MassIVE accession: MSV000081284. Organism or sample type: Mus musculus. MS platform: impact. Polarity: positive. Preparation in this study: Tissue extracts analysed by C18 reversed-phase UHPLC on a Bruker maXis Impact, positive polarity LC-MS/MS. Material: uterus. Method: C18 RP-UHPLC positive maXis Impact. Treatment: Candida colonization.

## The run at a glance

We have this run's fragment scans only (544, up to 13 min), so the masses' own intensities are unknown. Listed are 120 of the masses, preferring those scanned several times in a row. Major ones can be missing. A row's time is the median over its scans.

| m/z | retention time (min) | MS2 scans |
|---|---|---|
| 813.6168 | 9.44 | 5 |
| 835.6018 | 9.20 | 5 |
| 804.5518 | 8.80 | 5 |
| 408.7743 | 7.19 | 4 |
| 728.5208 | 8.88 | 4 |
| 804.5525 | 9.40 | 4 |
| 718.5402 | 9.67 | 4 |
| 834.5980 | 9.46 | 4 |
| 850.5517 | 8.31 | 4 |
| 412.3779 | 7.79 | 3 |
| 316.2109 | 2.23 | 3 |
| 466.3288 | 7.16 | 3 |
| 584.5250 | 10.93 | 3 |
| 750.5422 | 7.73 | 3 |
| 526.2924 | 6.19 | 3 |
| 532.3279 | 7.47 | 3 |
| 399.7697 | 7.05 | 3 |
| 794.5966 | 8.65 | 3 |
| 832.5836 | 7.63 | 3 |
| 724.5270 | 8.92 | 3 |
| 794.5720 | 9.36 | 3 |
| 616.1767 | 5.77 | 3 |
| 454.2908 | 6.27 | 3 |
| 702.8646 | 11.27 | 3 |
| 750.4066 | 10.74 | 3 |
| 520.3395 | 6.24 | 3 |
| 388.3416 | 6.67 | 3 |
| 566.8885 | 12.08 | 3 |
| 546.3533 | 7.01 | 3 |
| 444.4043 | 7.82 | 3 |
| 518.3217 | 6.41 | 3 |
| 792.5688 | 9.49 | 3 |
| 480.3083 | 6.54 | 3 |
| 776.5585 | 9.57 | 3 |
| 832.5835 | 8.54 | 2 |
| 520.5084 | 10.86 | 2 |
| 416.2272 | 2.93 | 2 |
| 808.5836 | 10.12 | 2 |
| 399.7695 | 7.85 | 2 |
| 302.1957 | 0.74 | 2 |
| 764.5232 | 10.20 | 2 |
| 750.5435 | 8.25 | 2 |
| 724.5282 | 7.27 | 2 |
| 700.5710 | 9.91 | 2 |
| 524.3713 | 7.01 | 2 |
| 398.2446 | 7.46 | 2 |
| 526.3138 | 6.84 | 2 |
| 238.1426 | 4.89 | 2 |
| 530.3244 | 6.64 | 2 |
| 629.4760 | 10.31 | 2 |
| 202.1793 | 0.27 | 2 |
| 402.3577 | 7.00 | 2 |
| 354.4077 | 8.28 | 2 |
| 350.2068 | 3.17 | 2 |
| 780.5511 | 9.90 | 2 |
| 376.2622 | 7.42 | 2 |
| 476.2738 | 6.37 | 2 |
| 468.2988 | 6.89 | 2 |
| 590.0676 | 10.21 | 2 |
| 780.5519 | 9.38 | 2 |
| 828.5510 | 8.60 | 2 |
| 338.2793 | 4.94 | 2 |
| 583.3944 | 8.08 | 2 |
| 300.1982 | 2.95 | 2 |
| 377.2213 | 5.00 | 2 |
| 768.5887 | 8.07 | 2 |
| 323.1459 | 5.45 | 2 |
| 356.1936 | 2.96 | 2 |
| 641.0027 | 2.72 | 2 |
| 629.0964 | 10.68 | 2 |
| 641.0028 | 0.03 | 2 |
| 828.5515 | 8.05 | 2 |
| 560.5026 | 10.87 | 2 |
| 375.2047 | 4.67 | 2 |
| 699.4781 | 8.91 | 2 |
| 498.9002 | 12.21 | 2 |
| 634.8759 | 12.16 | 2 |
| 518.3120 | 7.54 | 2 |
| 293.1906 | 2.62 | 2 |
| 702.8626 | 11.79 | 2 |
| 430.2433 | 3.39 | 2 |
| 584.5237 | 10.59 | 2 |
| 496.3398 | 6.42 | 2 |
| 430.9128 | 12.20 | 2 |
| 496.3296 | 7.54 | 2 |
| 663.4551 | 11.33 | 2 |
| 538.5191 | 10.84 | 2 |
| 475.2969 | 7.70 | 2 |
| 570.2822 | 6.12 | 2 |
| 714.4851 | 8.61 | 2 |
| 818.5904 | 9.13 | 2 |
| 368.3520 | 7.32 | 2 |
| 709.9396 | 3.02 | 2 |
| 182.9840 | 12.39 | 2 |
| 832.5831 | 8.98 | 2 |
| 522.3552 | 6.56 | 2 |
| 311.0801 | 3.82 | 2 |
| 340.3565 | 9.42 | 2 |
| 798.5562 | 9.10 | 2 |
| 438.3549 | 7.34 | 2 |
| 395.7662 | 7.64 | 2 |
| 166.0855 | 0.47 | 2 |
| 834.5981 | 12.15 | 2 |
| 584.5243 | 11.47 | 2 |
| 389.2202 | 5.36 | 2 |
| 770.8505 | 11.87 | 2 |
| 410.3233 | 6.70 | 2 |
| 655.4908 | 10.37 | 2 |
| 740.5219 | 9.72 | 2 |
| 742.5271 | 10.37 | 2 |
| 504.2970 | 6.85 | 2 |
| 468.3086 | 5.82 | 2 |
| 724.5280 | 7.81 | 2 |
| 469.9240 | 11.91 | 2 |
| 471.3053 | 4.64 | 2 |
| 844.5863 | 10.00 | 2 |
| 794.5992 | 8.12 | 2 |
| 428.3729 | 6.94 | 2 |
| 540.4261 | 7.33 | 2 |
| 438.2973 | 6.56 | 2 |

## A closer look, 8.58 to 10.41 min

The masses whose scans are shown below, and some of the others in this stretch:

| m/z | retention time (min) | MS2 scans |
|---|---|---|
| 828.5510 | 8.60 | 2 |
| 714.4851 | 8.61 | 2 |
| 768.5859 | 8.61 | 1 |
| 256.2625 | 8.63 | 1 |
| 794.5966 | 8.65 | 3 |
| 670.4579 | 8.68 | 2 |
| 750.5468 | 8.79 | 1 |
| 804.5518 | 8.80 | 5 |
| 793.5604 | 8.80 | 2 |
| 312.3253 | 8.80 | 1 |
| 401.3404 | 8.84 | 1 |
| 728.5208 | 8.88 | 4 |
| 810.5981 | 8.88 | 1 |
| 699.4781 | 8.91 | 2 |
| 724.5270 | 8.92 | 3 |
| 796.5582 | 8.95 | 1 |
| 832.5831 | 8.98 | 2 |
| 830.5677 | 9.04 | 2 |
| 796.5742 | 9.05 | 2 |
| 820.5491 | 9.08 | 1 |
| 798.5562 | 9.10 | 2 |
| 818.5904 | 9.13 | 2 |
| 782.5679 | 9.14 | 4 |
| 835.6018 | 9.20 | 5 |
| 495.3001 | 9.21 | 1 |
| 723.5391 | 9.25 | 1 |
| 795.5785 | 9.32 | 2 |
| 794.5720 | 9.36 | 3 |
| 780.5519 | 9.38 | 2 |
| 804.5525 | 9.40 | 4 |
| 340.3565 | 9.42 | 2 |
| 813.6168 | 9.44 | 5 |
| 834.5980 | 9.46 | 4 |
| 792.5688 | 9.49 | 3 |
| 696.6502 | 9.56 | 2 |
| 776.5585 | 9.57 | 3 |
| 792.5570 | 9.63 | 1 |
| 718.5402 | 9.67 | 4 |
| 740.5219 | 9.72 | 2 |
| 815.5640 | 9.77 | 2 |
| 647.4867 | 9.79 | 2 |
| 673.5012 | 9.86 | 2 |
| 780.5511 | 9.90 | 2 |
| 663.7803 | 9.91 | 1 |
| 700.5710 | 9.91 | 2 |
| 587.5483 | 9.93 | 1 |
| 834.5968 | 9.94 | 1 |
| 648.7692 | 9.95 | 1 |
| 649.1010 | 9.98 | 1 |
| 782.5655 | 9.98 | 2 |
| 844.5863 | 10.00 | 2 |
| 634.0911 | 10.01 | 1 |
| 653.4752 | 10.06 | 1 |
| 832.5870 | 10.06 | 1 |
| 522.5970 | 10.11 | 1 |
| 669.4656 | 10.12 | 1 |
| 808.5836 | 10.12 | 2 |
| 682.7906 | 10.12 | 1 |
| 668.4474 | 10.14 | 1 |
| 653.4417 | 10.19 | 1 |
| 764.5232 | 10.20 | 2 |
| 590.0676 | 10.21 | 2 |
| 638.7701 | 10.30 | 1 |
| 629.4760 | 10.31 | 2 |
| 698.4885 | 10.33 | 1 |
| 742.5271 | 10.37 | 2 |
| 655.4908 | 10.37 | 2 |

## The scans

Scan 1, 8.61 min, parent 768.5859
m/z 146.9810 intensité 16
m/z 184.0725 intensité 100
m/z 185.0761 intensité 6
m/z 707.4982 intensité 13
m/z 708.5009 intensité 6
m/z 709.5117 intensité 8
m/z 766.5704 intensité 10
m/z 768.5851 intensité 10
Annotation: Probably PC O-36:4, C44H82NO7P, as [M+H]+. This scan alone may not settle the call. Confidence 0.82.

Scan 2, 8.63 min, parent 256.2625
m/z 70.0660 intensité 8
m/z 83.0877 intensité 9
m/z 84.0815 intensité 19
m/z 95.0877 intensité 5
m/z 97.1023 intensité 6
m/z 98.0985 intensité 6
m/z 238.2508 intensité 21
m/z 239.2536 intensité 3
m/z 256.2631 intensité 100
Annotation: The ion is C16H34NO+. This scan alone may not settle the call.

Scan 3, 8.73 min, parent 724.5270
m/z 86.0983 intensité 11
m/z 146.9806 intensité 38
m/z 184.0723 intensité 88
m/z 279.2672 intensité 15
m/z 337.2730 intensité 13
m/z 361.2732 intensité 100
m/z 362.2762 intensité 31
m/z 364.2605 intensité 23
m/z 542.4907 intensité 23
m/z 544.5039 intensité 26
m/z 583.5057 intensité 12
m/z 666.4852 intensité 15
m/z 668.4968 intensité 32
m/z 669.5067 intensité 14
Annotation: Best ion formula, uncertain: C41H75NO7P+. Confidence 0.69.
Peak formulas, by exact mass:
  669.5067 = C38H72NO6P+•
  666.4852 = C38H69NO6P+ (loss of C3H6O)
  583.5057 = C39H67O3+
  364.2605 = C18H39NO4P+
  361.2732 = C23H37O3+
  337.2730 = C21H37O3+
  279.2672 = C19H35O+

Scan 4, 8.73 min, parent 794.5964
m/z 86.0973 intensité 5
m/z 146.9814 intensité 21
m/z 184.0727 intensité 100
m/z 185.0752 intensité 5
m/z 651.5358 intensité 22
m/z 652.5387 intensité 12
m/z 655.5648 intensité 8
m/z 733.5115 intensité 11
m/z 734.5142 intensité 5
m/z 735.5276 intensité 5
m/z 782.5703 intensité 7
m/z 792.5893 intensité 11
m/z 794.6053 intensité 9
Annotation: Best ion formula, uncertain: C46H83NO7P+. The selected precursor is its M+2 isotope peak. Confidence 0.54.

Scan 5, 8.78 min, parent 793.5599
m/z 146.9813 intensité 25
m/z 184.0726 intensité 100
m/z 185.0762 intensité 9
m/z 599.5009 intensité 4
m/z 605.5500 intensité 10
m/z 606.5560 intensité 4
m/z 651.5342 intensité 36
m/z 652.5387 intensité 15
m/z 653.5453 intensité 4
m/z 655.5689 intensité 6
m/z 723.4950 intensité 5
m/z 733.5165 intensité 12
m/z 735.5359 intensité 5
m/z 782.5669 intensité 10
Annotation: Best ion formula, uncertain: C45H79NO8P+. The selected precursor is its M+1 isotope peak. Confidence 0.73.

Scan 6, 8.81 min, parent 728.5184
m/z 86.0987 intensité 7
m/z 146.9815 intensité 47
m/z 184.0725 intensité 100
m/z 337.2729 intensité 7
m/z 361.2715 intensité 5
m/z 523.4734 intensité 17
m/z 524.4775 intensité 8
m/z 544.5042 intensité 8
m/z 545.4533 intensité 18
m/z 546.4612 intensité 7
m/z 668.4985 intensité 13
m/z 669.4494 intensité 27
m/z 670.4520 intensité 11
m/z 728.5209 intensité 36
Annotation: Best ion formula, uncertain: C38H76NNaO8P+. Confidence 0.71. Class: Glycerophospholipids.
Peak formulas, by exact mass:
  728.5209 = precursor
  669.4494 = C35H67NaO8P+ (loss of C3H9N)
  668.4985 = C36H72NNaO6P+ (loss of C2H4O2)
  545.4533 = C33H62NaO4+
  544.5042 = C34H67NNaO2+
  523.4734 = C33H63O4+
  361.2715 = C21H38NaO3+
  146.9815 = C2H5NaO4P+

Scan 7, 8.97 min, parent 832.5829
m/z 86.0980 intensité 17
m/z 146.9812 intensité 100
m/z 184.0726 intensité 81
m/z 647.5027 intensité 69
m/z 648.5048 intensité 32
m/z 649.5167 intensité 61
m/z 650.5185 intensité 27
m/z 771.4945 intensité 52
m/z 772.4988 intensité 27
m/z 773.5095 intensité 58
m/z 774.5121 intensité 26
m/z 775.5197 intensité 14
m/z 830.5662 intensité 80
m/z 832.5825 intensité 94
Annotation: Best ion formula, uncertain: C48H83NO8P+. This scan alone may not settle the call. Confidence 0.89.
Peak formulas, by exact mass:
  832.5825 = precursor
  773.5095 = C45H74O8P+ (loss of C3H9N)

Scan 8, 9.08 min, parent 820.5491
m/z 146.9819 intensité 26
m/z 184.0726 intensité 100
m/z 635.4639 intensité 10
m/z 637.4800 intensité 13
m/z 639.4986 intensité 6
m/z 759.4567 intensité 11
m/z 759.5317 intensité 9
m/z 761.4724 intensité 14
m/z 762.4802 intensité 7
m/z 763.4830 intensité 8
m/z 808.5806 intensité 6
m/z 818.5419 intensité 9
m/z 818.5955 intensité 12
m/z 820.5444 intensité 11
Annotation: Best ion formula, uncertain: C44H80NNaO9P+. Confidence 0.81.
Peak formulas, by exact mass:
  820.5444 = precursor
  761.4724 = C41H71NaO9P+ (loss of C3H9N)
  759.5317 = C43H77NaO7P+ (loss of CH3NO2)
  146.9819 = C2H5NaO4P+

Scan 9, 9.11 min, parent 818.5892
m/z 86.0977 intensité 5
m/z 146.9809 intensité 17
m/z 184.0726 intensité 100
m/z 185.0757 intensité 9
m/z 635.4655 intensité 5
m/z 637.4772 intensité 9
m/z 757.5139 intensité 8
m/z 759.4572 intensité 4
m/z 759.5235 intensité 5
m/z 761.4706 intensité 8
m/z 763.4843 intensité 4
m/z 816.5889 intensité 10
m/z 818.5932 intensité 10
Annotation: Probably PC 36:2;O2, C44H84NO10P, as [M+H]+. Confidence 0.72.
Peak formulas, by exact mass:
  637.4772 = C34H70O8P+
  635.4655 = C34H68O8P+

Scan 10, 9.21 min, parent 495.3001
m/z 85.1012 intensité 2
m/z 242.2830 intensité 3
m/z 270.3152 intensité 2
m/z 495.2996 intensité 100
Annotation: The ion is C29H45NaO3P+. This ion alone may not settle the call.

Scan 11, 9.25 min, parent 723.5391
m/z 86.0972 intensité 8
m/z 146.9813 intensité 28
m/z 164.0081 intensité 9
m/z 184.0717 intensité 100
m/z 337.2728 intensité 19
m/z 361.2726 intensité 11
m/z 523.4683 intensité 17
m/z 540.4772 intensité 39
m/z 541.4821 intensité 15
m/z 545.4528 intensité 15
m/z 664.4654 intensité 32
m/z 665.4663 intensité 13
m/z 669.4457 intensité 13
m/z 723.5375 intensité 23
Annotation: Best ion formula, uncertain: C39H77N2NaO6P+. This scan alone may not settle the call.

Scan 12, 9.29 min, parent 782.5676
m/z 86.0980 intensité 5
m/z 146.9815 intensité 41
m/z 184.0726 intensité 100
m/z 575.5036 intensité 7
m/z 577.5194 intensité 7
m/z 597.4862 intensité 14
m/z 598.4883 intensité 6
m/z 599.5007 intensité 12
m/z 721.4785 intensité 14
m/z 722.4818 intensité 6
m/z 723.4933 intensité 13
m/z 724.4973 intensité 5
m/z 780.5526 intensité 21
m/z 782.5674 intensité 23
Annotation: Best ion formula, uncertain: C42H82NNaO8P+. Confidence 0.86. Class: Glycerophospholipids.
Peak formulas, by exact mass:
  782.5674 = precursor
  723.4933 = C39H73NaO8P+ (loss of C3H9N)
  146.9815 = C2H5NaO4P+

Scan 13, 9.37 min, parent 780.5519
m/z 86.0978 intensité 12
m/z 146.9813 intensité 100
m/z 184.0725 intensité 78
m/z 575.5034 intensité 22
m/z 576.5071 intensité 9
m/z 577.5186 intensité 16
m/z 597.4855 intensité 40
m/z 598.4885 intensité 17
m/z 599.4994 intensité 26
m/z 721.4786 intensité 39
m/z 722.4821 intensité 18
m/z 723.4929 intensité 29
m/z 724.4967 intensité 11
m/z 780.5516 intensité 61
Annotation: A weak lead: PC 34:2, C42H80NO8P, [M+Na]+. Confidence 0.52.
Peak formulas, by exact mass:
  780.5516 = precursor
  723.4929 = C39H73NaO8P+ (loss of C3H7N)
  721.4786 = C39H71NaO8P+ (loss of C3H9N)
  599.4994 = C37H68NaO4+
  146.9813 = C2H5NaO4P+

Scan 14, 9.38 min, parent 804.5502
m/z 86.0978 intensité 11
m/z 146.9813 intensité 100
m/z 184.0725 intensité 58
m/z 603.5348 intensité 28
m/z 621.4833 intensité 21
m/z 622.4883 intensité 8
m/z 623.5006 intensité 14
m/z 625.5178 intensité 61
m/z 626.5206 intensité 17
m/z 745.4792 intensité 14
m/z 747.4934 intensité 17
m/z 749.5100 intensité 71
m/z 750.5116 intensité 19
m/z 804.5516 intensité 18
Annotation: Best ion formula, uncertain: C46H79NO8P+. Confidence 0.87. Class: Glycerophospholipids. This scan alone may not settle the call.
Peak formulas, by exact mass:
  804.5516 = precursor
  749.5100 = C43H74O8P+ (loss of C3H5N)
  747.4934 = C43H72O8P+ (loss of C3H7N)
  745.4792 = C43H70O8P+ (loss of C3H9N)
  621.4833 = C34H70O7P+
  603.5348 = C39H71O4+

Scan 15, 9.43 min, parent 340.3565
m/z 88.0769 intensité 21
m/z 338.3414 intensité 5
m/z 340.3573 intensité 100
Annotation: The ion is C22H46NO+. This scan alone may not settle the call.

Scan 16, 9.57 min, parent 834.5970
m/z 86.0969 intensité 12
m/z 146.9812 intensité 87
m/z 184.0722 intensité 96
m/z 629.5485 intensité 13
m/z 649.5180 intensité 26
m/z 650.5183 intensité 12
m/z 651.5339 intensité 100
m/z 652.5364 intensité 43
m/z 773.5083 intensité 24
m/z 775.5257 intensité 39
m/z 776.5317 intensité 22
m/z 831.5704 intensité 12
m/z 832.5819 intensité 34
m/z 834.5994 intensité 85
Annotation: A weak lead: PC 40:6, C48H84NO8P, [M+H]+. This scan alone may not settle the call. Confidence 0.66.
Peak formulas, by exact mass:
  834.5994 = precursor
  776.5317 = C45H77O8P+•
  775.5257 = C45H76O8P+ (loss of C3H9N)
  629.5485 = C41H73O4+
  86.0969 = C5H12N+

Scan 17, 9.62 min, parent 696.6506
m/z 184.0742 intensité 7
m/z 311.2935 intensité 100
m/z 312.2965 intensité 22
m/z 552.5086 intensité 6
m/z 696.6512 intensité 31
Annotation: Best ion formula, uncertain: C43H86NO5+. Confidence 0.61.
Peak formulas, by exact mass:
  696.6512 = precursor
  311.2935 = C20H39O2+
Candidates for C43H86NO5 [M]+, with the chance of each:
  0.48 2-hydroxyethyl-methyl-bis(2-octadecanoyloxyethyl)azanium, CCCCCCCCCCCCCCCCCC(=O)OCC[N+](C)(CCO)CCOC(=O)CCCCCCCCCCCCCCCCC
  0.52 not listed

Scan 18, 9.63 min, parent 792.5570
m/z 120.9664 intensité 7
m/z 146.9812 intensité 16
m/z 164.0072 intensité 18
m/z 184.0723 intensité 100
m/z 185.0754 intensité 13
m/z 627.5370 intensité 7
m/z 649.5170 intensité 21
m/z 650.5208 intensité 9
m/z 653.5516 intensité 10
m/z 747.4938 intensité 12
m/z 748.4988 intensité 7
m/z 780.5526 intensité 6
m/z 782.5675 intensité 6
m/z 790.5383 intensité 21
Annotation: Best ion formula, uncertain: C45H79NO8P+.
Peak formulas, by exact mass:
  747.4938 = C43H72O8P+ (loss of C2H7N)
  653.5516 = C43H73O4+

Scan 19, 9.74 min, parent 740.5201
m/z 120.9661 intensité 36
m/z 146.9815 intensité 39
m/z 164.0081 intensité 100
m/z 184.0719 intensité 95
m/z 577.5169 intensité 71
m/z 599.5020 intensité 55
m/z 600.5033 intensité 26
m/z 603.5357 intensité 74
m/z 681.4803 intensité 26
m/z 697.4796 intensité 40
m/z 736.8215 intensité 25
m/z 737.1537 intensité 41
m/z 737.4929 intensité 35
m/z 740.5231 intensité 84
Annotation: Best ion formula, uncertain: C41H75NO8P+. This scan alone may not settle the call.

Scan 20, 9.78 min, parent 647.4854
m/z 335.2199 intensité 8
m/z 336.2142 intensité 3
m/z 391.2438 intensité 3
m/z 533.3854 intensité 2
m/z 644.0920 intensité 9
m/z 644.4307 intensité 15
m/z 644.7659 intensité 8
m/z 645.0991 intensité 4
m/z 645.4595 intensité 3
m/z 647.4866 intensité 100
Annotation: Best ion formula, uncertain: C37H68NaO7+. This scan alone may not settle the call.

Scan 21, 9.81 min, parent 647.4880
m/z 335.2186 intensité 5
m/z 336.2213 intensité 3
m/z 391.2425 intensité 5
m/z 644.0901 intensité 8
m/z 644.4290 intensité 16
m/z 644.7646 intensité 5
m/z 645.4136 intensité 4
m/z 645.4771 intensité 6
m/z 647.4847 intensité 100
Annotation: Best ion formula, uncertain: C37H68NaO7+. This scan alone may not settle the call.

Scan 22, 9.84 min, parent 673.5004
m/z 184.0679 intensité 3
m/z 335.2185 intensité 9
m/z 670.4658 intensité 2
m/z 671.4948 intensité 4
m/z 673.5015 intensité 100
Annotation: Ion C39H70NaO7+, likely [M+Na]+ of C39H70O7; structure open. This scan alone may not settle the call. Confidence 0.73.
Peak formulas, by exact mass:
  335.2185 = C18H32NaO4+

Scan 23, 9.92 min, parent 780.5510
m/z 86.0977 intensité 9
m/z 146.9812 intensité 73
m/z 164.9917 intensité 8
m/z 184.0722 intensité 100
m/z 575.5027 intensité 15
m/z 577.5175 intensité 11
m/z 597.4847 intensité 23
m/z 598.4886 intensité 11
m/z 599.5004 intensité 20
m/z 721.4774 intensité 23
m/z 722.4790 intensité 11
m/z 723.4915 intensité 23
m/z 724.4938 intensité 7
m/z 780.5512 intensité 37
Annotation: Probably PC 36:5, C44H78NO8P, as [M+H]+. Confidence 0.82.
Peak formulas, by exact mass:
  780.5512 = precursor
  721.4774 = C41H70O8P+ (loss of C3H9N)
  599.5004 = C39H67O4+
  577.5175 = C37H69O4+
  575.5027 = C37H67O4+

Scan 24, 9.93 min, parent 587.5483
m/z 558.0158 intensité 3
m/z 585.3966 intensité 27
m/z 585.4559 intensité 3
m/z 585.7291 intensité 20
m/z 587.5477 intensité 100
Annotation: The ion is C36H72N2NaO2+. This ion alone may not settle the call.

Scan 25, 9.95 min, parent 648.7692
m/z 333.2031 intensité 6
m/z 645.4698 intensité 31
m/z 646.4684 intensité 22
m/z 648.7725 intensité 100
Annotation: Reads as inorganic or metal-containing ion. This scan alone may not settle the call. Confidence 0.67.

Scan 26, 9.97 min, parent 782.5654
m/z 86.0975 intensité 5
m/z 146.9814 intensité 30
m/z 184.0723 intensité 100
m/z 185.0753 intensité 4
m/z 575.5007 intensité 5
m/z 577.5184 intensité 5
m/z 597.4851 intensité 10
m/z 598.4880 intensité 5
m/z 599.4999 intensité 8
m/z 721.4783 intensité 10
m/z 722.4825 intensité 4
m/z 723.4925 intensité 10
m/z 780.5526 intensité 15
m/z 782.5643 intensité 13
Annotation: Best ion formula, uncertain: C44H81NO8P+. Confidence 0.70. Class: Glycerophospholipids.
Peak formulas, by exact mass:
  782.5643 = precursor
  723.4925 = C41H72O8P+ (loss of C3H9N)
  577.5184 = C37H69O4+
  575.5007 = C37H67O4+

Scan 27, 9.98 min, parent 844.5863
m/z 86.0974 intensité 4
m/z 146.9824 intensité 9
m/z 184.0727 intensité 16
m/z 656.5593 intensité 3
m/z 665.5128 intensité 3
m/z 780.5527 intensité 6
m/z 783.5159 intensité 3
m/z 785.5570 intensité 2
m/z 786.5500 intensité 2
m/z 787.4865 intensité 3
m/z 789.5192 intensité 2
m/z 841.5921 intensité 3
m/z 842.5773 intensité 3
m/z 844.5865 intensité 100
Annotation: Best ion formula, uncertain: C49H83NO8P+. Confidence 0.56. Class: Glycerophospholipids.
Peak formulas, by exact mass:
  844.5865 = precursor
  783.5159 = C46H74NO7P+•
  780.5527 = C44H79NO8P+ (loss of C5H4)
  656.5593 = C42H74NO4+
  86.0974 = C5H12N+

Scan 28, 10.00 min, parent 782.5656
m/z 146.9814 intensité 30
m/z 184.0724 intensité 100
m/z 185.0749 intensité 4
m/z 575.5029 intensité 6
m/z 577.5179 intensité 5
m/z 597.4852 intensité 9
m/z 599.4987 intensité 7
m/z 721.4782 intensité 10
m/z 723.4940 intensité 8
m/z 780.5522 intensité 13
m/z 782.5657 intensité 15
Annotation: Best ion formula, uncertain: C44H81NO8P+. Confidence 0.70.
Peak formulas, by exact mass:
  782.5657 = precursor
  723.4940 = C41H72O8P+ (loss of C3H9N)
  577.5179 = C37H69O4+
  575.5029 = C37H67O4+

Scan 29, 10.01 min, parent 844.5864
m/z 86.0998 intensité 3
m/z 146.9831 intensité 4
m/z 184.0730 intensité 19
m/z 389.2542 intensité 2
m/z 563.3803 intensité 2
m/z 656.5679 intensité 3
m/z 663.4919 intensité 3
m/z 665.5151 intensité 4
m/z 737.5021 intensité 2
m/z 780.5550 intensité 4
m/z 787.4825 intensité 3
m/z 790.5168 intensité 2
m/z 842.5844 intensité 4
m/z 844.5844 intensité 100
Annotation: Best ion formula, uncertain: C49H83NO8P+.
Peak formulas, by exact mass:
  844.5844 = precursor
  780.5550 = C44H79NO8P+ (loss of C5H4)
  665.5151 = C43H69O5+
  663.4919 = C43H68O3P+

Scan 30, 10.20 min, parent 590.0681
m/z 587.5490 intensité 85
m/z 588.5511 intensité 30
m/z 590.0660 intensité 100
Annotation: Reads as inorganic or metal-containing ion. This scan alone may not settle the call. Confidence 0.78.

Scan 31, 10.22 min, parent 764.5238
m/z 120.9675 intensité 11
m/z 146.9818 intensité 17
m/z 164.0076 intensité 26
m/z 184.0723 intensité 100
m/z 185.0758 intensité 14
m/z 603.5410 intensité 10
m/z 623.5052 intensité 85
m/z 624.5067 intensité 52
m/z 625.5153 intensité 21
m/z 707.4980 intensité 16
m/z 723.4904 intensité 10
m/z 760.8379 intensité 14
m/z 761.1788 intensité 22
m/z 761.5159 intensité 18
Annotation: The ion is C43H75NO8P+.

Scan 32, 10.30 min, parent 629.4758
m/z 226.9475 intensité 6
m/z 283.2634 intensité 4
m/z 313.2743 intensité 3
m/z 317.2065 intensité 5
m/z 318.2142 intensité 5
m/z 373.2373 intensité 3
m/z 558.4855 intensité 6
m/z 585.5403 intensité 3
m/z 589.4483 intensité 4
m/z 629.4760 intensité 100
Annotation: Best ion formula, uncertain: C37H66NaO6+. This scan alone may not settle the call.

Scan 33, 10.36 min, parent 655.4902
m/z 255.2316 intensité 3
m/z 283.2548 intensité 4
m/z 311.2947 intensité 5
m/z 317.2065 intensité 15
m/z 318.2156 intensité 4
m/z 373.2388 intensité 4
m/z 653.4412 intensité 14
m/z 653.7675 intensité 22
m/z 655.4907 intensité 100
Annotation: Best ion formula, uncertain: C39H68NaO6+. This scan alone may not settle the call.

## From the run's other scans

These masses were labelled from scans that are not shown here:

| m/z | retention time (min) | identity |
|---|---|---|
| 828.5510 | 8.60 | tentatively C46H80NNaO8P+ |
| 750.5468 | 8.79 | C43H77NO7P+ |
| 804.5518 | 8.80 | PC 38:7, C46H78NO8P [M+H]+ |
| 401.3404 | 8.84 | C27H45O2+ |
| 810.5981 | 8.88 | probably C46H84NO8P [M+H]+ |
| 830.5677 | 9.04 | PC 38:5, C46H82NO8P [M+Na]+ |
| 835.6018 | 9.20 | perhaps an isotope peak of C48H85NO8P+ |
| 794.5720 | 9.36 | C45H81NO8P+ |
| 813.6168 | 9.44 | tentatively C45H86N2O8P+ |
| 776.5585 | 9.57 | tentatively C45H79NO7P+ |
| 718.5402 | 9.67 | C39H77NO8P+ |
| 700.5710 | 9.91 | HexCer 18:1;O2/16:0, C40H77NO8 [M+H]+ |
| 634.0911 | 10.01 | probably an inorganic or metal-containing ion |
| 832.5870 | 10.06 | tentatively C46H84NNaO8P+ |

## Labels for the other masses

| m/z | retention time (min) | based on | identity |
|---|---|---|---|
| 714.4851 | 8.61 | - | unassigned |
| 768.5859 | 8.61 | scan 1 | likely PC O-36:4, C44H82NO7P [M+H]+ |
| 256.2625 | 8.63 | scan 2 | probably C16H34NO+ |
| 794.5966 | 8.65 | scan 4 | perhaps an isotope peak of C46H83NO7P+ |
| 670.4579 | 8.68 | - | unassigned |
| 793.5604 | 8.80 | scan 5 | perhaps an isotope peak of C45H79NO8P+ |
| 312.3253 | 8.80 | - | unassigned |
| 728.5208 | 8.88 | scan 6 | tentatively C38H76NNaO8P+ |
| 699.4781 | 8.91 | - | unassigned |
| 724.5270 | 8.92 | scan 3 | tentatively C41H75NO7P+ |
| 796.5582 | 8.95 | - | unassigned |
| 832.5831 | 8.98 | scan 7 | tentatively C48H83NO8P+ |
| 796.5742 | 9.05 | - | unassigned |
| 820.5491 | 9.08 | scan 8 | tentatively C44H80NNaO9P+ |
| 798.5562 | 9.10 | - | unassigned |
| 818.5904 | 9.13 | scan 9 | likely PC 36:2;O2, C44H84NO10P [M+H]+ |
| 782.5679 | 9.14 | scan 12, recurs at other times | tentatively C42H82NNaO8P+ (perhaps background, or a peak's tail) |
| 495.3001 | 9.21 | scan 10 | probably C29H45NaO3P+ |
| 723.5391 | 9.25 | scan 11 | tentatively C39H77N2NaO6P+ |
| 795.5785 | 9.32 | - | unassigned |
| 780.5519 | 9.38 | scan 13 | tentatively PC 34:2, C42H80NO8P [M+Na]+ |
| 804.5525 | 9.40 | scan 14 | tentatively C46H79NO8P+ |
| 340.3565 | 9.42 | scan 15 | probably C22H46NO+ |
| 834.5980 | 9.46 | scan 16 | tentatively PC 40:6, C48H84NO8P [M+H]+ |
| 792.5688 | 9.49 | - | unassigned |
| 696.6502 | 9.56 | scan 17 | tentatively C43H86NO5+ |
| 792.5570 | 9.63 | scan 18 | tentatively C45H79NO8P+ |
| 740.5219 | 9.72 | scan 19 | tentatively C41H75NO8P+ |
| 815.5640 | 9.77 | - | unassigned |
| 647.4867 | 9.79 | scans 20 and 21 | tentatively C37H68NaO7+ |
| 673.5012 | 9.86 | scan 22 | probably C39H70O7 [M+Na]+ |
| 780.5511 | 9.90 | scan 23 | likely PC 36:5, C44H78NO8P [M+H]+ |
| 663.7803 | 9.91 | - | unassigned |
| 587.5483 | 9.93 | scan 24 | probably C36H72N2NaO2+ |
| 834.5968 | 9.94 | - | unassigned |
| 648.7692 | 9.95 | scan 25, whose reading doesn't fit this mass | unassigned |
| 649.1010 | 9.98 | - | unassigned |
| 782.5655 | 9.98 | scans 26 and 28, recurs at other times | tentatively C44H81NO8P+ (perhaps background, or a peak's tail) |
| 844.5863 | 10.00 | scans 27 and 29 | tentatively C49H83NO8P+ |
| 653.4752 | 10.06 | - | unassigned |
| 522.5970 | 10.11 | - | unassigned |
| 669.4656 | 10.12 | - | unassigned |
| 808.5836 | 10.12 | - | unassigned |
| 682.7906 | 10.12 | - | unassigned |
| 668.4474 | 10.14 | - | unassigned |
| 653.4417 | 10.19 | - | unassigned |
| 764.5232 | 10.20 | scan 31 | probably C43H75NO8P+ |
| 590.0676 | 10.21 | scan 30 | probably an inorganic or metal-containing ion |
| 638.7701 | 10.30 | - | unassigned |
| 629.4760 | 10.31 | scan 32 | tentatively C37H66NaO6+ |
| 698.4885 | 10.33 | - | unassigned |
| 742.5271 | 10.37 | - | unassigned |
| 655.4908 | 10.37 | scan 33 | tentatively C39H68NaO6+ |